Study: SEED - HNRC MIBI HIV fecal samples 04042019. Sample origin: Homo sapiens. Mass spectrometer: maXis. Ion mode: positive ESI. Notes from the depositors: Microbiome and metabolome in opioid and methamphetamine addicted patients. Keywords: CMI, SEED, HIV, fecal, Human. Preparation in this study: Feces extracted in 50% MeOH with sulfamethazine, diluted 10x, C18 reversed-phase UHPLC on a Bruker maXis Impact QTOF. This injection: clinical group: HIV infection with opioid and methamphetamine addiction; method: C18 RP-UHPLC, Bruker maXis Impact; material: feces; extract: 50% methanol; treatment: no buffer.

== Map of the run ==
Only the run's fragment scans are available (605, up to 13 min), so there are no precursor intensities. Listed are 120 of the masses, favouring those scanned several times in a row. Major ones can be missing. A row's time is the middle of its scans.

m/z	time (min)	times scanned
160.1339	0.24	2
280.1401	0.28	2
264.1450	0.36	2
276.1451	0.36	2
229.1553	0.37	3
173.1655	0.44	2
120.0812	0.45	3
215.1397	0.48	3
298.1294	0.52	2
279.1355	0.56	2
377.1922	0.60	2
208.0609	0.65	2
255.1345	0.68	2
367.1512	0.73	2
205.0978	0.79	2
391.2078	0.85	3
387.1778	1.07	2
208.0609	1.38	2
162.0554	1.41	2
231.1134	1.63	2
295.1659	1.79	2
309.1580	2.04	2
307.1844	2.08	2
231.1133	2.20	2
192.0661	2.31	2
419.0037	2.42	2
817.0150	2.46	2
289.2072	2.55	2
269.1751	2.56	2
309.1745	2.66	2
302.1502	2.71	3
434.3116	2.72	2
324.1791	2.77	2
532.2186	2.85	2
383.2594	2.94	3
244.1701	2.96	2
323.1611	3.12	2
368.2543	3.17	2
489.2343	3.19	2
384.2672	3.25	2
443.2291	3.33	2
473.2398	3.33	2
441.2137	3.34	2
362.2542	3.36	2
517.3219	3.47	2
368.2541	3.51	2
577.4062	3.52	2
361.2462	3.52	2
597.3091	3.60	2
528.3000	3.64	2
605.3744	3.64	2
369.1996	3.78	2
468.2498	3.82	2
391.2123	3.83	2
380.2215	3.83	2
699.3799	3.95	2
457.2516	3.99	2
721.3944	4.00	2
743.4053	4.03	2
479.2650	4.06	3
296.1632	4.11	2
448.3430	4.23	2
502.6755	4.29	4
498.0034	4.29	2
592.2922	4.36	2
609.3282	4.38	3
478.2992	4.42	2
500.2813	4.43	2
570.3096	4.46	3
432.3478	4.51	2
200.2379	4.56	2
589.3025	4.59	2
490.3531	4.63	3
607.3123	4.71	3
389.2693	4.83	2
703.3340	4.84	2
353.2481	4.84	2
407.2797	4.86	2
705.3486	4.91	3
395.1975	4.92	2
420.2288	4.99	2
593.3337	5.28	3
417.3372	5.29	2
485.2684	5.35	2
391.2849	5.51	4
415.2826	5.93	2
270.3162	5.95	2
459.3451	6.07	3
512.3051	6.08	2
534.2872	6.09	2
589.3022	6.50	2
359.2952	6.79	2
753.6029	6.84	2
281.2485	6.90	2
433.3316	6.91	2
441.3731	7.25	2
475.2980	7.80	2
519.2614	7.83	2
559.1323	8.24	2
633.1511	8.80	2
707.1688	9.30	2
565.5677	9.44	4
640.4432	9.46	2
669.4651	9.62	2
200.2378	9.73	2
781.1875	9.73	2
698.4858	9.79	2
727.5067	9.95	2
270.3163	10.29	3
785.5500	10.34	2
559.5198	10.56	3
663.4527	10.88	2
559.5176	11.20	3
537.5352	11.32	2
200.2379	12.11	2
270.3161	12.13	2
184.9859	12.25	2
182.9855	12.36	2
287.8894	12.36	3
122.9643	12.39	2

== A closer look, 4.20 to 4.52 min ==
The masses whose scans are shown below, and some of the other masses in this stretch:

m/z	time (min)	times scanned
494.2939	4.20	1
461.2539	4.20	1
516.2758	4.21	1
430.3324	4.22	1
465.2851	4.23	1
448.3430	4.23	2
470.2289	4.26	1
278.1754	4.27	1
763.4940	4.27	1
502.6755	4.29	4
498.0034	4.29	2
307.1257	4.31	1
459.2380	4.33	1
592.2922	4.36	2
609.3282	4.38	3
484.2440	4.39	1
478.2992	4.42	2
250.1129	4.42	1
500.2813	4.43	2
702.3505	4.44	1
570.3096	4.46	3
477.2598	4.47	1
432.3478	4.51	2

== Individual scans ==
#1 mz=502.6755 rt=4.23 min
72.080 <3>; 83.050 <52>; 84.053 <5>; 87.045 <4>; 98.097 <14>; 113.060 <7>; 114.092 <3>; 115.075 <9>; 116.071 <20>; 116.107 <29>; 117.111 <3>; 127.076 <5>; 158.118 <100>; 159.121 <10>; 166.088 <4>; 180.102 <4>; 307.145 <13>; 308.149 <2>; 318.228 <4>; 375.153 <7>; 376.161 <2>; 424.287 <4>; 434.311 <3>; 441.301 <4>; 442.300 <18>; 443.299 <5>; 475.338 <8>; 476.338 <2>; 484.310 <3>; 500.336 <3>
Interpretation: By mass alone: 158.118 C8H16NO2+, 127.076 C7H11O2+, 116.071 C5H10NO2+, 113.060 C6H9O2+, 98.097 C6H12N+, 83.050 C5H7O+.

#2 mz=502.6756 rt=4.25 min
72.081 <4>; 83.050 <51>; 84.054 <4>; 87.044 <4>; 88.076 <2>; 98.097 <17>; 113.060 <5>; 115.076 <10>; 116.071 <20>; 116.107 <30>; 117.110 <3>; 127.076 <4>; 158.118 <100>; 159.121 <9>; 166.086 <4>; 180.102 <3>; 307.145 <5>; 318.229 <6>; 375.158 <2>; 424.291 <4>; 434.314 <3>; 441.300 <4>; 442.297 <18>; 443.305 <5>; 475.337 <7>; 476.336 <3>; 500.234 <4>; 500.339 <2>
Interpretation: By mass alone: 158.118 C8H16NO2+, 116.071 C5H10NO2+, 115.076 C6H11O2+, 98.097 C6H12N+, 83.050 C5H7O+.

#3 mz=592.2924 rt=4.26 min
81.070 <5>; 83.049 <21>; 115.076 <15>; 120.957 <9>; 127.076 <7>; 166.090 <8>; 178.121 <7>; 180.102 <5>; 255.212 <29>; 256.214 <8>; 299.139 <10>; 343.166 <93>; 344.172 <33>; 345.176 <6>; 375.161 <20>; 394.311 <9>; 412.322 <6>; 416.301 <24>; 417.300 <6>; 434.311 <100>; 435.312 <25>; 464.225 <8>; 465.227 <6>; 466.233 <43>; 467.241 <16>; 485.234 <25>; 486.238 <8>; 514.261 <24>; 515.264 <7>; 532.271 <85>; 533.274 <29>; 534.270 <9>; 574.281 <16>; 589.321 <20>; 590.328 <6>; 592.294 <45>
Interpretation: Ion C29H47NNaO8S+, likely [M+Na]+ of C29H47NO8S; structure open. A better scan would help confirm this.
Peaks:
  592.294 precursor
  574.281 C29H45NNaO7S+
  532.271 C27H43NNaO6S+
  375.161 C19H28NaO4S+
  255.212 C19H27+
  180.102 C10H14NO2+
  178.121 C9H17NNaO+
  166.090 C6H16NO2S+
  127.076 C7H11O2+
  115.076 C6H11O2+
  83.049 C5H7O+
  81.070 C6H9+

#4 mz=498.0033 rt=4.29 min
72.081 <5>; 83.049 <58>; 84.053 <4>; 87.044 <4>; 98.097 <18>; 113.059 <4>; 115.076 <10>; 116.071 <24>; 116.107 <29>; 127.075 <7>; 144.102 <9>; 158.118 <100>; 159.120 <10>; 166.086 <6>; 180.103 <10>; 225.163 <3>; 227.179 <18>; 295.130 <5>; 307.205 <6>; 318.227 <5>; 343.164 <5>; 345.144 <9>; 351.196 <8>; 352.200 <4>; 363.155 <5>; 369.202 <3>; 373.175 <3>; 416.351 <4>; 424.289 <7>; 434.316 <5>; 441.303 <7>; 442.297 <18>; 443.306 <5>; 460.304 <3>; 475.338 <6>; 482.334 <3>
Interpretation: By mass alone: 158.118 C8H16NO2+, 116.107 C6H14NO+, 116.071 C5H10NO2+, 115.076 C6H11O2+, 98.097 C6H12N+, 72.081 C4H10N+.

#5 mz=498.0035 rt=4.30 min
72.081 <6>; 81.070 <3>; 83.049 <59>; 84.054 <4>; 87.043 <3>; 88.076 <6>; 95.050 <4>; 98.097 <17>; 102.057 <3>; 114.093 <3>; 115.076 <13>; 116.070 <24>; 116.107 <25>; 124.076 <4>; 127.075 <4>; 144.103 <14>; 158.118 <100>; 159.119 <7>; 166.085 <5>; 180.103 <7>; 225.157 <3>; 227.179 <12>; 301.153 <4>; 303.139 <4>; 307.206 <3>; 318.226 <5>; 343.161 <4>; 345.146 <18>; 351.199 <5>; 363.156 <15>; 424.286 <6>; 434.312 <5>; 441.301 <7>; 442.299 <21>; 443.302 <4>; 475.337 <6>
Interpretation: By mass alone: 158.118 C8H16NO2+, 144.103 C7H14NO2+, 116.070 C5H10NO2+, 115.076 C6H11O2+, 98.097 C6H12N+, 88.076 C4H10NO+, 72.081 C4H10N+.

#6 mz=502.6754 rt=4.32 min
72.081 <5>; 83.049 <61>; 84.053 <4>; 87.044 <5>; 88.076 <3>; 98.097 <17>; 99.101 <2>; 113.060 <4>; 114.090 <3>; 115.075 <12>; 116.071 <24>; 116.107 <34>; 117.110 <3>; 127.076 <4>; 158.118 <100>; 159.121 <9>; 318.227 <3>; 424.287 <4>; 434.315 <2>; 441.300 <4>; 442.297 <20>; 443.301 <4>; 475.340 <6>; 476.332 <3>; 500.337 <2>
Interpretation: By mass alone: 116.071 C5H10NO2+, 98.097 C6H12N+, 83.049 C5H7O+.

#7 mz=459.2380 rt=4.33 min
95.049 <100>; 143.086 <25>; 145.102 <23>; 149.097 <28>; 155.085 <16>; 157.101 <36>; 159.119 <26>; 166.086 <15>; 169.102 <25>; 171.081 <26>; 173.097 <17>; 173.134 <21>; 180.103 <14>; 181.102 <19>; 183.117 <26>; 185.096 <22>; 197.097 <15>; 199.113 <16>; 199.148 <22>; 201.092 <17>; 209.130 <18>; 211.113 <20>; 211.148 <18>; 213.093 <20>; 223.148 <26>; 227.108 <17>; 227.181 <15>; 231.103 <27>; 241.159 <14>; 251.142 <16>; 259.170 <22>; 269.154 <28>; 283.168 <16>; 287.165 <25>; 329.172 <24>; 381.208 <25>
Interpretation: Best ion formula, uncertain: C26H35O7+. A better scan would help confirm this.
Peaks:
  381.208 C24H29O4+
  287.165 C18H23O3+
  269.154 C18H21O2+
  259.170 C17H23O2+
  241.159 C17H21O+
  231.103 C14H15O3+
  227.181 C17H23+
  227.108 C15H15O2+
  223.148 C17H19+
  211.148 C16H19+
  211.113 C15H15O+
  201.092 C13H13O2+
  199.148 C15H19+
  199.113 C14H15O+
  197.097 C14H13O+
  185.096 C13H13O+
  183.117 C14H15+
  181.102 C14H13+
  173.134 C13H17+
  173.097 C12H13O+
  171.081 C12H11O+
  169.102 C13H13+
  157.101 C12H13+
  155.085 C12H11+
  149.097 C10H13O+
  145.102 C11H13+
  143.086 C11H11+
  95.049 C6H7O+
Candidates for C26H34O7 [M+H]+, with the chance of each:
  Hellebrigenin 3-acetate, CC(=O)OC1CCC2(C=O)C3CCC4(C)C(c5ccc(=O)oc5)CCC4(O)C3CCC2(O)C1, p=0.12
  not listed, p=0.88

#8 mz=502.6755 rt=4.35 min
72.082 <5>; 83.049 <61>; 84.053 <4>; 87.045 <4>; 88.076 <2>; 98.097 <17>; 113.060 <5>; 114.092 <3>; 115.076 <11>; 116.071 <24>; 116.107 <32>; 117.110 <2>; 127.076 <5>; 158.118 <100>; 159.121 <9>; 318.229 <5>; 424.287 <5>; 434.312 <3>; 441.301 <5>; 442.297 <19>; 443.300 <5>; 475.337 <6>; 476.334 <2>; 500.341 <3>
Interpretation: By mass alone: 158.118 C8H16NO2+, 127.076 C7H11O2+, 116.071 C5H10NO2+, 115.076 C6H11O2+, 98.097 C6H12N+, 83.049 C5H7O+, 72.082 C4H10N+.

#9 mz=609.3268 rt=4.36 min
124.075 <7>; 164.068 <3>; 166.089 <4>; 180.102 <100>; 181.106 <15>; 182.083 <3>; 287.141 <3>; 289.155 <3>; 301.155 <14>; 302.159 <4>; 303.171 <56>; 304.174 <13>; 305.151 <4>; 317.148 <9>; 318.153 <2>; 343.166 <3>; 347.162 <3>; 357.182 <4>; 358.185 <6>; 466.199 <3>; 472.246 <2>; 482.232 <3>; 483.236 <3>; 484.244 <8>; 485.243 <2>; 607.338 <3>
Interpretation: Ion C33H45N4O7+, likely [M+H]+ of C33H44N4O7; structure open. Likely class: Tetrapyrroles and derivatives.
Peaks:
  484.244 C26H34N3O6+
  303.171 C17H23N2O3+
  301.155 C17H21N2O3+
  180.102 C10H14NO2+
  124.075 C7H10NO+

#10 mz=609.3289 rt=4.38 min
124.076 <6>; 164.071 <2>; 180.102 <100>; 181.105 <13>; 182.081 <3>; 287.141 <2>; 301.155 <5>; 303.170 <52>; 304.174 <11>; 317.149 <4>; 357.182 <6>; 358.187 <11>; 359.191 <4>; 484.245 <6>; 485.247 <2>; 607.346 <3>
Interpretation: Ion C33H45N4O7+, likely [M+H]+ of C33H44N4O7; structure open. Likely class: Tetrapyrroles and derivatives.
Peaks:
  484.245 C26H34N3O6+
  358.187 C17H28NO7+
  357.182 C20H25N2O4+
  303.170 C17H23N2O3+
  301.155 C17H21N2O3+
  180.102 C10H14NO2+
  124.076 C7H10NO+

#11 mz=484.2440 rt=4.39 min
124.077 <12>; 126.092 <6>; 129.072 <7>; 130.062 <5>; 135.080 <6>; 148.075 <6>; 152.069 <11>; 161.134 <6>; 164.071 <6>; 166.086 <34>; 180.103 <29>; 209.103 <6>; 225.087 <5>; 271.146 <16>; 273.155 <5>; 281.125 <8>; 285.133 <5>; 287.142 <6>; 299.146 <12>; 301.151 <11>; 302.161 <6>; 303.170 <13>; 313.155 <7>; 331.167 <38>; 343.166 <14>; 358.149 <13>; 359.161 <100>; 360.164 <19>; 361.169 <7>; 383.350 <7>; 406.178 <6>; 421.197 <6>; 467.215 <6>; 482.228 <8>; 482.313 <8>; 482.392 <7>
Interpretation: Ion C26H34N3O6+, likely [M+H]+ of C26H33N3O6; structure open. Likely class: Tetrapyrroles and derivatives.
Peaks:
  406.178 C23H24N3O4+
  359.161 C19H23N2O5+
  343.166 C19H23N2O4+
  331.167 C18H23N2O4+
  313.155 C18H21N2O3+
  303.170 C17H23N2O3+
  302.161 C14H24NO6+
  301.151 C14H23NO6+•
  271.146 C16H19N2O2+
  225.087 C10H13N2O4+
  209.103 C8H17O6+
  180.103 C10H14NO2+
  166.086 C9H12NO2+
  164.071 C9H10NO2+
  148.075 C9H10NO+
  130.062 C4H8N3O2+
  126.092 C7H12NO+
  124.077 C7H10NO+

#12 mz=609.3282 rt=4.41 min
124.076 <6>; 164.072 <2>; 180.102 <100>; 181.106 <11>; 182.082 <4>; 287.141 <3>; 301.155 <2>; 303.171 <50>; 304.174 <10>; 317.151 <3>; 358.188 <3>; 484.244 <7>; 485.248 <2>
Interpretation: Ion C33H45N4O7+, likely [M+H]+ of C33H44N4O7; structure open. Likely class: Tetrapyrroles and derivatives.
Peaks:
  484.244 C26H34N3O6+
  303.171 C17H23N2O3+
  180.102 C10H14NO2+
  124.076 C7H10NO+

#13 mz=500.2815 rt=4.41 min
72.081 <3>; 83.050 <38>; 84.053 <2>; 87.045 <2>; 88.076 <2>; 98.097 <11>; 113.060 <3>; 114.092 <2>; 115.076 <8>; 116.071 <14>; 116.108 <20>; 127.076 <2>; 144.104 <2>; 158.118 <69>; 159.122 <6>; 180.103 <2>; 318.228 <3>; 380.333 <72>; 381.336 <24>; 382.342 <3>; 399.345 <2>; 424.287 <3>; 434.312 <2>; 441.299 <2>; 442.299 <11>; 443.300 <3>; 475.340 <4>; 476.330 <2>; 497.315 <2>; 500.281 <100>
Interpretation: Best ion formula, uncertain: C27H43NNaO4S+. A better scan would help confirm this.
Peaks:
  500.281 precursor
  158.118 C8H16NO2+
  116.108 C6H14NO+
  116.071 C5H10NO2+
  115.076 C6H11O2+
  113.060 C6H9O2+
  98.097 C6H12N+
  83.050 C5H7O+
  72.081 C4H10N+

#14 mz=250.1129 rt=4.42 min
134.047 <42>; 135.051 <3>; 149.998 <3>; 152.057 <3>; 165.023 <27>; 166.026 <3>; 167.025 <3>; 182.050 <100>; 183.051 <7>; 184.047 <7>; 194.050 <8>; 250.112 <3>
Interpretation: Ion C11H16N5S+, likely [M+H]+ of C11H15N5S; structure open. Likely class: Imidazopyrimidines.
Peaks:
  250.112 precursor
  194.050 C7H8N5S+
  182.050 C6H8N5S+
  165.023 C6H5N4S+
  134.047 C5H4N5+
Candidates for C11H15N5S [M+H]+, with the chance of each:
  N-(3-methylbut-2-enyl)-2-methylsulfanyl-7H-purin-6-amine, CSc1nc(NCC=C(C)C)c2[nH]cnc2n1, p=0.18
  not listed, p=0.82

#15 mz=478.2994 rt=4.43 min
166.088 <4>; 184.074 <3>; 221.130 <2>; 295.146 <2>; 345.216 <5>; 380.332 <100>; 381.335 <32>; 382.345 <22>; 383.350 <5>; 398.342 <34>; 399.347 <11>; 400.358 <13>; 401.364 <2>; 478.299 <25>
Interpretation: Best ion formula, uncertain: C27H44NO4S+. Likely class: Steroids and steroid derivatives.
Peaks:
  478.299 precursor
  398.342 C27H44NO+
  380.332 C27H42N+

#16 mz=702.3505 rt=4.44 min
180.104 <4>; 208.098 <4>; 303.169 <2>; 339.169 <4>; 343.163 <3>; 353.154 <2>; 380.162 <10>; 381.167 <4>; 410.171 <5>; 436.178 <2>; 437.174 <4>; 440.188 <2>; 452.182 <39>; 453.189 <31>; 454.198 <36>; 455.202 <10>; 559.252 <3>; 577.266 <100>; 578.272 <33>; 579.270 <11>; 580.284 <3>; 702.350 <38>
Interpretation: Candidate ion formulas, none certain: C41H47F3N3O4+, score 0.83. If right, neutral C41H46F3N3O4, [M+H]+. If C41H47F3N3O4+: assigned ions: 578.272 C37H37FNO4+, 577.266 C34H36F3N2O3+.

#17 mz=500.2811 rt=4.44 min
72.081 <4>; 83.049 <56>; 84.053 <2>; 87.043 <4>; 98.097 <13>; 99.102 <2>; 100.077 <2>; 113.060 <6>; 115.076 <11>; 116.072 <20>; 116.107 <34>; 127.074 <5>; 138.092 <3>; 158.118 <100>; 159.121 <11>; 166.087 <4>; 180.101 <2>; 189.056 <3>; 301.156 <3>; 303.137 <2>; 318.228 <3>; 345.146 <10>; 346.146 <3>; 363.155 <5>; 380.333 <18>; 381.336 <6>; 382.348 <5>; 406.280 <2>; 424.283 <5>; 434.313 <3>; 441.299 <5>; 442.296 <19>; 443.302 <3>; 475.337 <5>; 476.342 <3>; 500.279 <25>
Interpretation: Best ion formula, uncertain: C27H43NNaO4S+. A better scan would help confirm this.
Peaks:
  500.279 precursor
  441.299 C26H42NaO4+
  424.283 C25H39NNaO3+
  158.118 C8H16NO2+
  127.074 C5H12NaO2+
  116.107 C6H14NO+
  116.072 C5H10NO2+
  115.076 C6H11O2+
  113.060 C6H9O2+
  98.097 C6H12N+
  83.049 C5H7O+
  72.081 C4H10N+

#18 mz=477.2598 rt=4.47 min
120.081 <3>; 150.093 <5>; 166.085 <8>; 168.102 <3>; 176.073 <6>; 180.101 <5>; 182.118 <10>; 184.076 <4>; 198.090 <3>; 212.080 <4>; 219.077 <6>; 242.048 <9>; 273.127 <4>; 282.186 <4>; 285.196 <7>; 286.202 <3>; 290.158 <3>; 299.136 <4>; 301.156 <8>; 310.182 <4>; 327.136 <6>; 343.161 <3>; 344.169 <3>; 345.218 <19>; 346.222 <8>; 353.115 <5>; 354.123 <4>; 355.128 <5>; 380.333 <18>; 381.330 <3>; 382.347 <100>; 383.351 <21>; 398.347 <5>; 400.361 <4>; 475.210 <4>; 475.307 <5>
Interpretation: Best ion formula, uncertain: C25H37N2O7+. A better scan would help confirm this. Some main peaks are unassigned, so the spectrum may be mixed.

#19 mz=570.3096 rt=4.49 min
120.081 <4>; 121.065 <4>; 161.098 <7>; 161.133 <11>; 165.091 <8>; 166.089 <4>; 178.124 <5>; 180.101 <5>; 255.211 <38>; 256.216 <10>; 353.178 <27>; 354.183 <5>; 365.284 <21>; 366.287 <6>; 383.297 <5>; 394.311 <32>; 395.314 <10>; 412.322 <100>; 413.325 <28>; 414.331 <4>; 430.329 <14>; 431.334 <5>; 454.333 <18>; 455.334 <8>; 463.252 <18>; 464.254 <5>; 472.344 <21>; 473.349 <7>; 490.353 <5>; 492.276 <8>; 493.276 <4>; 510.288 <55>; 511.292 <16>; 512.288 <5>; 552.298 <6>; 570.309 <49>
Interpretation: Ion C29H48NO8S+, likely [M+H]+ of C29H47NO8S; structure open. Likely class: Steroids and steroid derivatives.
Peaks:
  570.309 precursor
  552.298 C29H46NO7S+
  510.288 C27H44NO6S+
  490.353 C29H48NO5+
  472.344 C29H46NO4+
  463.252 C26H39O5S+
  412.322 C27H42NO2+
  394.311 C27H40NO+
  365.284 C26H37O+
  353.178 C19H29O4S+
  255.211 C19H27+
  178.124 C11H16NO+
  165.091 C10H13O2+
  161.133 C12H17+
  121.065 C8H9O+
  120.081 C8H10N+

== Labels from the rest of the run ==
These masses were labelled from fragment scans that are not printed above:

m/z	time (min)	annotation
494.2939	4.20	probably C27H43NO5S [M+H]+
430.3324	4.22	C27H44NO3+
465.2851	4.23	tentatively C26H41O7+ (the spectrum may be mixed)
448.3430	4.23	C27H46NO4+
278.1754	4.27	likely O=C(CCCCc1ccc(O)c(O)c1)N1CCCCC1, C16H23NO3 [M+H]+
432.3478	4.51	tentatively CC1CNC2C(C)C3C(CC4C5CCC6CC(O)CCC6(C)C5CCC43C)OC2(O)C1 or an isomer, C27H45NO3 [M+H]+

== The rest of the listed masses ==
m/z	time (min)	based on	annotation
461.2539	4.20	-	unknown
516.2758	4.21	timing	probably [M+Na]+ of the molecule that gives 494.2939 (C27H43NO5S)
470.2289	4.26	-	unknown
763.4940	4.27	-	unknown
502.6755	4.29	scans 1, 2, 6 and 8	unknown
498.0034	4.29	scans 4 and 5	unknown
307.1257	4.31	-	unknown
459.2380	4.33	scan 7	tentatively C26H35O7+
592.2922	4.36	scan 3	probably C29H47NO8S [M+Na]+
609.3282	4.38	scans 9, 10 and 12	probably C33H44N4O7 [M+H]+
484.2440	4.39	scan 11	probably C26H33N3O6 [M+H]+
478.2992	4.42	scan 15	tentatively C27H44NO4S+
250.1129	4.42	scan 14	probably C11H15N5S [M+H]+
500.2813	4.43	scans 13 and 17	tentatively C27H43NNaO4S+
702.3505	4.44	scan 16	unknown
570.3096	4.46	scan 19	probably C29H47NO8S [M+H]+
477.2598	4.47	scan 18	tentatively C25H37N2O7+ (the spectrum may be mixed)

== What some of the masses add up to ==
- At 4.20 min, 2 masses probably come from one molecule, C27H43NO5S: 494.2939 [M+H]+ and 516.2758 [M+Na]+.